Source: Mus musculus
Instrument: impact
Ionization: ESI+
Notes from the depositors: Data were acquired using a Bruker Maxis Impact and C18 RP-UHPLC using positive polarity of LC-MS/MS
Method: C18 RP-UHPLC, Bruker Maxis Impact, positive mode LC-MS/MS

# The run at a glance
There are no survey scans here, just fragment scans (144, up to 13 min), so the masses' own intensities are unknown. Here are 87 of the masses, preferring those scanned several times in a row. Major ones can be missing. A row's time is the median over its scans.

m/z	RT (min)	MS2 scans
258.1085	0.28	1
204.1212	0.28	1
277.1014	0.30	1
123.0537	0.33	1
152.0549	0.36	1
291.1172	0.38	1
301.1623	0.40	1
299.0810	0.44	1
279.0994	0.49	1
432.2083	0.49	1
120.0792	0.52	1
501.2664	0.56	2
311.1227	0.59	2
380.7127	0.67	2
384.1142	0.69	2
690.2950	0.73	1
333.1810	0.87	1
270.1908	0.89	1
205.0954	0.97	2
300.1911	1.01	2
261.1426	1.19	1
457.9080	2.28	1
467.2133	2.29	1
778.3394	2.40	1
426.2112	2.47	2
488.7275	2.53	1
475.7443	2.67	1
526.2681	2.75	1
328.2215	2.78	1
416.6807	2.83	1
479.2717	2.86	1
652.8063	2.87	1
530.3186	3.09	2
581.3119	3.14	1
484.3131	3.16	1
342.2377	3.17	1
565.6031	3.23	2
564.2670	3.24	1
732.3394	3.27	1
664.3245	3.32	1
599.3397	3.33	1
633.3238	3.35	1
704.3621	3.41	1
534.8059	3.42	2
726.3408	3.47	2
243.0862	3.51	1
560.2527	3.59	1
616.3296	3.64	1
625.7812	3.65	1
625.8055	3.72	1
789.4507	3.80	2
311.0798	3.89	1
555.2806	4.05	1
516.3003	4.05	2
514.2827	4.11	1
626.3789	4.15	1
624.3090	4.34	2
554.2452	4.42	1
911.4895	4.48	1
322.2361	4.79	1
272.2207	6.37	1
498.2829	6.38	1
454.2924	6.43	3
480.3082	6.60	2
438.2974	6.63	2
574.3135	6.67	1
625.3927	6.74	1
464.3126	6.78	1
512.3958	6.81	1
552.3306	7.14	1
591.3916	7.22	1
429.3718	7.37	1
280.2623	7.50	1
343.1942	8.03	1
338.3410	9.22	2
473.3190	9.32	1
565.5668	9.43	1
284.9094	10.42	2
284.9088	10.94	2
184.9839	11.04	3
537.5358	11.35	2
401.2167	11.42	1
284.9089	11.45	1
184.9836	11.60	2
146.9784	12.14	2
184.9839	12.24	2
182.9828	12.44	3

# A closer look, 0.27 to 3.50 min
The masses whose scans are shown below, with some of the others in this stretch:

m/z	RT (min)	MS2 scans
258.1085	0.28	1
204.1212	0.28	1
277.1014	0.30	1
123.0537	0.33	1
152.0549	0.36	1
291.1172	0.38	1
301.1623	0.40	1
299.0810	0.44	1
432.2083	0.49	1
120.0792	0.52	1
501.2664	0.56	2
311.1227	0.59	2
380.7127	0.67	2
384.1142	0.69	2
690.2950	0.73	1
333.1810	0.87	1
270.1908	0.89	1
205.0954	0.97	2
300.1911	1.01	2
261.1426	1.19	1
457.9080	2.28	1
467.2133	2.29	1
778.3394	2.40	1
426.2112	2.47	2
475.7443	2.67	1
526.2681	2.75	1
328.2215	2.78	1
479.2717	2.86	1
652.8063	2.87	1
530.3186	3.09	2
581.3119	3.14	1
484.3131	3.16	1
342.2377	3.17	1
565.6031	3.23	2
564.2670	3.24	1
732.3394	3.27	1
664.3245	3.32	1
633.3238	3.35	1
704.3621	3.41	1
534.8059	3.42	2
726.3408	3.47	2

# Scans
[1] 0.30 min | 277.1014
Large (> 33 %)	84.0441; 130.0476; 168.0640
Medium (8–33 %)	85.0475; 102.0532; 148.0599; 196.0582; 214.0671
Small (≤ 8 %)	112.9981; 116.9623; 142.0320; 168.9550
Likely .gamma.-Glutamyl-L-glutamic Acid, NC(CCC(=O)NC(CCC(=O)O)C(=O)O)C(=O)O (C10H16N2O7, [M+H]+). Confidence 0.81. Class: Carboxylic acids and derivatives.
Candidates for C10H16N2O7 [M+H]+, with the chance of each: .gamma.-Glutamyl-L-glutamic Acid, NC(CCC(=O)NC(CCC(=O)O)C(=O)O)C(=O)O: 81%; Glu-glu, NC(CCC(=O)O)C(=O)NC(CCC(=O)O)C(=O)O: 5%; something else: 14%
Peak formulas, by exact mass: 84.0441 = C4H6NO+; 102.0532 = C4H8NO2+ from *CCC(N)C(=O)O; 112.9981 = C3HN2O3+; 130.0476 = C5H8NO3+ from *C(=O)CCC(N)C(=O)O; 142.0320 = C2H8NO6+; 148.0599 = C5H10NO4+ from *NC(CCC(=O)O)C(=O)O; 168.0640 = C8H10NO3+; 196.0582 = C9H10NO4+; 214.0671 = C9H12NO5+ (loss of CH5NO2)

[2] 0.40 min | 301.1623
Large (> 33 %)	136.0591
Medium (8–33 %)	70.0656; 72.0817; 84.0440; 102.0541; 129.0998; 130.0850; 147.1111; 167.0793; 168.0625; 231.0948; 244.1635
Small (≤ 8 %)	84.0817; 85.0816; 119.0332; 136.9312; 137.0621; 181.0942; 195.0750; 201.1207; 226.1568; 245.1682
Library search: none. Formula: undetermined. Low-mass fragments fit 102.0541 C4H8NO2+, 84.0817 C5H10N+, 72.0817 C4H10N+, 70.0656 C4H8N+.

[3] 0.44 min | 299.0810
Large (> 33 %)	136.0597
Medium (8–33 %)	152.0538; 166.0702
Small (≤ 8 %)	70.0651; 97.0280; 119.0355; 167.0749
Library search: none. Ranked ion formulas (unconfirmed): C11H15N4O4S+ 0.30. Low-mass fragments fit 70.0651 C4H8N+.

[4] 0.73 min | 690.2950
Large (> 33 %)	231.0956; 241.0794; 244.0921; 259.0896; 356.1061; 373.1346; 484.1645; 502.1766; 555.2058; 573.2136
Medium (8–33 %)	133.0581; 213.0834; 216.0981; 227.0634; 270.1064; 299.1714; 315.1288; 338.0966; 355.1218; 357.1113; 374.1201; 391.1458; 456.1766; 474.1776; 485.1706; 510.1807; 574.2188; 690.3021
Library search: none. Formula: undetermined.

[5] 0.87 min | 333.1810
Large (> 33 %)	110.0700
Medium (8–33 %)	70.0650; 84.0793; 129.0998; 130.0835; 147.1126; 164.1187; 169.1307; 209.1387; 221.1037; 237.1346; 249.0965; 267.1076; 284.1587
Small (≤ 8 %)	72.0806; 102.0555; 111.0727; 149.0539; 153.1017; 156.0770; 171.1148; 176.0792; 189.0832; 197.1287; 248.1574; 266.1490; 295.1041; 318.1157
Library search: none. Ranked ion formulas (unconfirmed): C18H25N2O4+ 0.18. Low-mass fragments fit 102.0555 C4H8NO2+, 84.0793 C5H10N+, 72.0806 C4H10N+, 70.0650 C4H8N+. Possible markers: 70.0650 (proline immonium).

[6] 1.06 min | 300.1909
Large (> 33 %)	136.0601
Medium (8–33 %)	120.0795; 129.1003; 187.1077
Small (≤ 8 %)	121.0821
Ion C14H26N3O4+, likely [M+H]+ of C14H25N3O4; structure open. A better scan would help confirm this. Confidence 0.90.
Peak formulas, by exact mass: 120.0795 = C8H10N+; 129.1003 = C6H13N2O+; 136.0601 = C4H10NO4+; 187.1077 = C8H15N2O3+

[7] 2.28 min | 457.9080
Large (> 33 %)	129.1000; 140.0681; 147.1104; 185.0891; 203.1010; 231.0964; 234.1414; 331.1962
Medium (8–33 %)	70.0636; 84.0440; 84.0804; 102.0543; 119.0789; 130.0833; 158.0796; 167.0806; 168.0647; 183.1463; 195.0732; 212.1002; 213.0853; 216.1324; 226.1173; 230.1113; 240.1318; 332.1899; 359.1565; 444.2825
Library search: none. Formula: undetermined. Low-mass fragments fit 119.0789 C4H11N2O2+, 102.0543 C4H8NO2+, 84.0804 C5H10N+, 70.0636 C4H8N+. Possible markers: 84.0804 (lysine or pipecolate immonium).

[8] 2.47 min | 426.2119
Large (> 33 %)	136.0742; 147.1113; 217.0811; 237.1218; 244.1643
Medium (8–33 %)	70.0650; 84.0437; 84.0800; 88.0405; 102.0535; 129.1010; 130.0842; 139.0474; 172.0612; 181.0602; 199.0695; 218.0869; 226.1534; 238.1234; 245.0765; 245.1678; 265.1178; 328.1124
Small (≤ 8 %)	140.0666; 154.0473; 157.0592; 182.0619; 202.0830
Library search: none. Formula: undetermined. Low-mass fragments fit 102.0535 C4H8NO2+, 84.0800 C5H10N+, 70.0650 C4H8N+.

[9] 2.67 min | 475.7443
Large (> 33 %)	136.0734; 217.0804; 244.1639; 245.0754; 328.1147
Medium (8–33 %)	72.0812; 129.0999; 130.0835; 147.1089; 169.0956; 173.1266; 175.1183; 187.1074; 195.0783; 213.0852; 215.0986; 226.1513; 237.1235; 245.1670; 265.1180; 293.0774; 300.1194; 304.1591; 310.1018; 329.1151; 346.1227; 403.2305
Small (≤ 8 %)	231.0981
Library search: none. Formula: undetermined. Low-mass fragments fit 72.0812 C4H10N+.

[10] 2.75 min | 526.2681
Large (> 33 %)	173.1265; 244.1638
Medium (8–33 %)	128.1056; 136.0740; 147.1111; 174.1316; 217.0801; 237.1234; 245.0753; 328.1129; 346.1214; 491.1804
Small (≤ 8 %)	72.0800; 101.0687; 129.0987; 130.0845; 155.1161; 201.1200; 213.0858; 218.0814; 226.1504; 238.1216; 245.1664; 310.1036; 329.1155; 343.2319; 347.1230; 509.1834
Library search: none. Formula: undetermined. Low-mass fragments fit 101.0687 C4H9N2O+, 72.0800 C4H10N+.

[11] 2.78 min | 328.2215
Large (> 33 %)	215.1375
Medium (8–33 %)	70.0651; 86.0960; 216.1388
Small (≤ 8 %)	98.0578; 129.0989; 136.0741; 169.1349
Ion C16H30N3O4+, likely [M+H]+ of C16H29N3O4; structure open. Confidence 0.99.
Candidates for C16H29N3O4 [M+H]+, with the chance of each: Leu-Pro-Val, CC(C)CC(N)C(=O)N1CCCC1C(=O)NC(C(=O)O)C(C)C: 27%; Ile-Pro-Val, CCC(C)C(N)C(=O)N1CCCC1C(=O)NC(C(=O)O)C(C)C: 23%; something else: 50%
Peak formulas, by exact mass: 70.0651 = C4H8N+; 86.0960 = C5H12N+; 98.0578 = C5H8NO+; 136.0741 = C8H10NO+; 215.1375 = C10H19N2O3+

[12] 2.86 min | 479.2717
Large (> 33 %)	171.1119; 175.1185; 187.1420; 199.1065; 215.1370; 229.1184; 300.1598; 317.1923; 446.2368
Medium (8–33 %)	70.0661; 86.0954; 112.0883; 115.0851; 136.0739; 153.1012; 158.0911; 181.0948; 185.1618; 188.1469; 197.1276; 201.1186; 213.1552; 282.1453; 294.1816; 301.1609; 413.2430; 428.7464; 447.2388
Tentative composition C20H39N4O9+. This ion alone may not settle the call. Confidence 0.66.
Peak formulas, by exact mass: 70.0661 = C4H8N+; 86.0954 = C5H12N+; 115.0851 = C5H11N2O+; 136.0739 = C8H10NO+; 153.1012 = C8H13N2O+; 158.0911 = C6H12N3O2+; 171.1119 = C8H15N2O2+; 175.1185 = C6H15N4O2+; 181.0948 = C9H13N2O2+; 185.1618 = C10H21N2O+; 187.1420 = C9H19N2O2+; 197.1276 = C10H17N2O2+; 199.1065 = C9H15N2O3+; 215.1370 = C10H19N2O3+; 413.2430 = C17H37N2O9+ (loss of C3H2N2)

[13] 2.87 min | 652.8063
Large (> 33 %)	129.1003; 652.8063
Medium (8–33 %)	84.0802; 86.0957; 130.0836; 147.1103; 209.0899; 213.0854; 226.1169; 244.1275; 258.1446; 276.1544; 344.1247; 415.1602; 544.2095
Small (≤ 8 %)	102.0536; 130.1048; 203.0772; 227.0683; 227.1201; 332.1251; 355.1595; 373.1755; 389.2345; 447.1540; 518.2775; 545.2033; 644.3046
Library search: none. Formula: undetermined. Low-mass fragments fit 102.0536 C4H8NO2+, 86.0957 C5H12N+, 84.0802 C5H10N+. Possible markers: 84.0802 (lysine or pipecolate immonium).

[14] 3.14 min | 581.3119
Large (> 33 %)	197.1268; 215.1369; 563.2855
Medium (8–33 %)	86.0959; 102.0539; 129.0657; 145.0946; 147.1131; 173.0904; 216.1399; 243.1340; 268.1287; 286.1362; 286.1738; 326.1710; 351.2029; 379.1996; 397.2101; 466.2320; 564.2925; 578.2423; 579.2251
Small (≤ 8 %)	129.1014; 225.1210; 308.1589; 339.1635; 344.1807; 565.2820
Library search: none. Formula: undetermined. Low-mass fragments fit 102.0539 C4H8NO2+, 86.0959 C5H12N+. Possible markers: 86.0959 (leucine or isoleucine immonium).

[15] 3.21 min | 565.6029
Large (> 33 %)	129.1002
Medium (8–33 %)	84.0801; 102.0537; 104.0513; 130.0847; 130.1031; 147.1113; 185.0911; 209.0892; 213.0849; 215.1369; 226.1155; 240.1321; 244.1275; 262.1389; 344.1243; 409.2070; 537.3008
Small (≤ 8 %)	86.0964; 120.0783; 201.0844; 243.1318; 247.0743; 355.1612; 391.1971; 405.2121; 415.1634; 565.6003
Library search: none. Formula: undetermined. Low-mass fragments fit 102.0537 C4H8NO2+, 86.0964 C5H12N+, 84.0801 C5H10N+. Possible markers: 84.0801 (lysine or pipecolate immonium).

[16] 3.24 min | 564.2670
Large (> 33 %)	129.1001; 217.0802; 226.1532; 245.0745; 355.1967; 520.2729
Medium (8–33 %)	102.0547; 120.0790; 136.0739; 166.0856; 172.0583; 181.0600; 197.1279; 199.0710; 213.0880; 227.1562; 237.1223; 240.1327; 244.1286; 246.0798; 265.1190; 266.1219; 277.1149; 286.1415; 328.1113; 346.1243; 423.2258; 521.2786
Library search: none. Formula: undetermined. Neutral losses: CO2 to 520.2729. Low-mass fragments fit 102.0547 C4H8NO2+.

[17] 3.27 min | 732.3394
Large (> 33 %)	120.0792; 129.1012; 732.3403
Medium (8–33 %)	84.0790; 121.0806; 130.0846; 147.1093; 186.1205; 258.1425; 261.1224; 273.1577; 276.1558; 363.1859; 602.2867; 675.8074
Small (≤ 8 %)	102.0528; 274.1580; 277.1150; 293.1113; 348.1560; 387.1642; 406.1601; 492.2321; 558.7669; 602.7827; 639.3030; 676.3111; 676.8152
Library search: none. Formula: undetermined. Low-mass fragments fit 102.0528 C4H8NO2+, 84.0790 C5H10N+.

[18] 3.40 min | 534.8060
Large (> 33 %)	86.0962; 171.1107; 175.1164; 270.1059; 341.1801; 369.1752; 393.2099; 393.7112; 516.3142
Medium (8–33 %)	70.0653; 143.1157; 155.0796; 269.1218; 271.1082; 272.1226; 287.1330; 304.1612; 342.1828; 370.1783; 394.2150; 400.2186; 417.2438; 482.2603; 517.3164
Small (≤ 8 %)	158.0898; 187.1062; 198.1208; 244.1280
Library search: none. Formula: undetermined. Low-mass fragments fit 86.0962 C5H12N+, 70.0653 C4H8N+. Possible markers: 86.0962 (leucine or isoleucine immonium), 70.0653 (proline immonium).

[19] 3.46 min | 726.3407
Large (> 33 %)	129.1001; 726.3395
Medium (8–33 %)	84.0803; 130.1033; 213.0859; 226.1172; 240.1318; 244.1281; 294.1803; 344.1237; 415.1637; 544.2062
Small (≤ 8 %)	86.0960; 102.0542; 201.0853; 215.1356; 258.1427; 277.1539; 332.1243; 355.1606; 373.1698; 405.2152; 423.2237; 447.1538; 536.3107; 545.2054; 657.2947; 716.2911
Tentative composition C33H49N7NaO10+. This ion alone may not settle the call. Confidence 0.73.
Peak formulas, by exact mass: 84.0803 = C5H10N+; 86.0960 = C5H12N+; 102.0542 = C4H8NO2+; 129.1001 = C6H13N2O+; 726.3395 = C33H49N7NaO10+ (precursor)

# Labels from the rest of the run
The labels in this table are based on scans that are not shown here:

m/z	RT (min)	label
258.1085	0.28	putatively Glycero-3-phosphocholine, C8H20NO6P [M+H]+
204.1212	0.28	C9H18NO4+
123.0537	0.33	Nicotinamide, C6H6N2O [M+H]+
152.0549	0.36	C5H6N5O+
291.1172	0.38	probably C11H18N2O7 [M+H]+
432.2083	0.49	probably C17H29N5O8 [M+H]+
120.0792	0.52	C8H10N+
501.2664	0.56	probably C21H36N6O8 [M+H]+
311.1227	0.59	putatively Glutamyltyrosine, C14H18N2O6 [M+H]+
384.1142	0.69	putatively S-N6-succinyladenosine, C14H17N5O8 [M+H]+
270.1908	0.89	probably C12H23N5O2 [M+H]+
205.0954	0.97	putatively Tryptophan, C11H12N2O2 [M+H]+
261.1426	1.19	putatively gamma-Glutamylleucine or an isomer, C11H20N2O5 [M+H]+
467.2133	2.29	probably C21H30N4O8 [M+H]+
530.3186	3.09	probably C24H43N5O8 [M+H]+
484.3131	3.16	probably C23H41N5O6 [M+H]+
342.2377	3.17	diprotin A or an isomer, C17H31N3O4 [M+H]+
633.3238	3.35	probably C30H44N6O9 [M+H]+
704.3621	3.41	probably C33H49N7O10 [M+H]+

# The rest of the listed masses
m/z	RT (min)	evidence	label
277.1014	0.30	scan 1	likely .gamma.-Glutamyl-L-glutamic Acid, C10H16N2O7 [M+H]+
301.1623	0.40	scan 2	unassigned
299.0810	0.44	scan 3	unassigned
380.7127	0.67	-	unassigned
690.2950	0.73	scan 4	unassigned
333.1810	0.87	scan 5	unassigned
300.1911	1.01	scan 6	probably C14H25N3O4 [M+H]+
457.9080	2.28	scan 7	unassigned
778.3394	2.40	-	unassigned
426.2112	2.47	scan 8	unassigned
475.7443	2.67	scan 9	unassigned
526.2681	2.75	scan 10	unassigned
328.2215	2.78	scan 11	probably C16H29N3O4 [M+H]+
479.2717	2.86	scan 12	tentatively C20H39N4O9+
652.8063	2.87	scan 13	unassigned
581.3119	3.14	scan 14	unassigned
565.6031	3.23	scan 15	unassigned
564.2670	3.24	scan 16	unassigned
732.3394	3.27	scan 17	unassigned
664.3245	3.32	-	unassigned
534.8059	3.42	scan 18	unassigned
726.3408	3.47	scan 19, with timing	probably [M+Na]+ of the molecule that gives 704.3621 (C33H49N7O10)

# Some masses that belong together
- At 3.41 min, 2 masses probably come from one molecule, C33H49N7O10: 704.3621 [M+H]+ and 726.3408 [M+Na]+.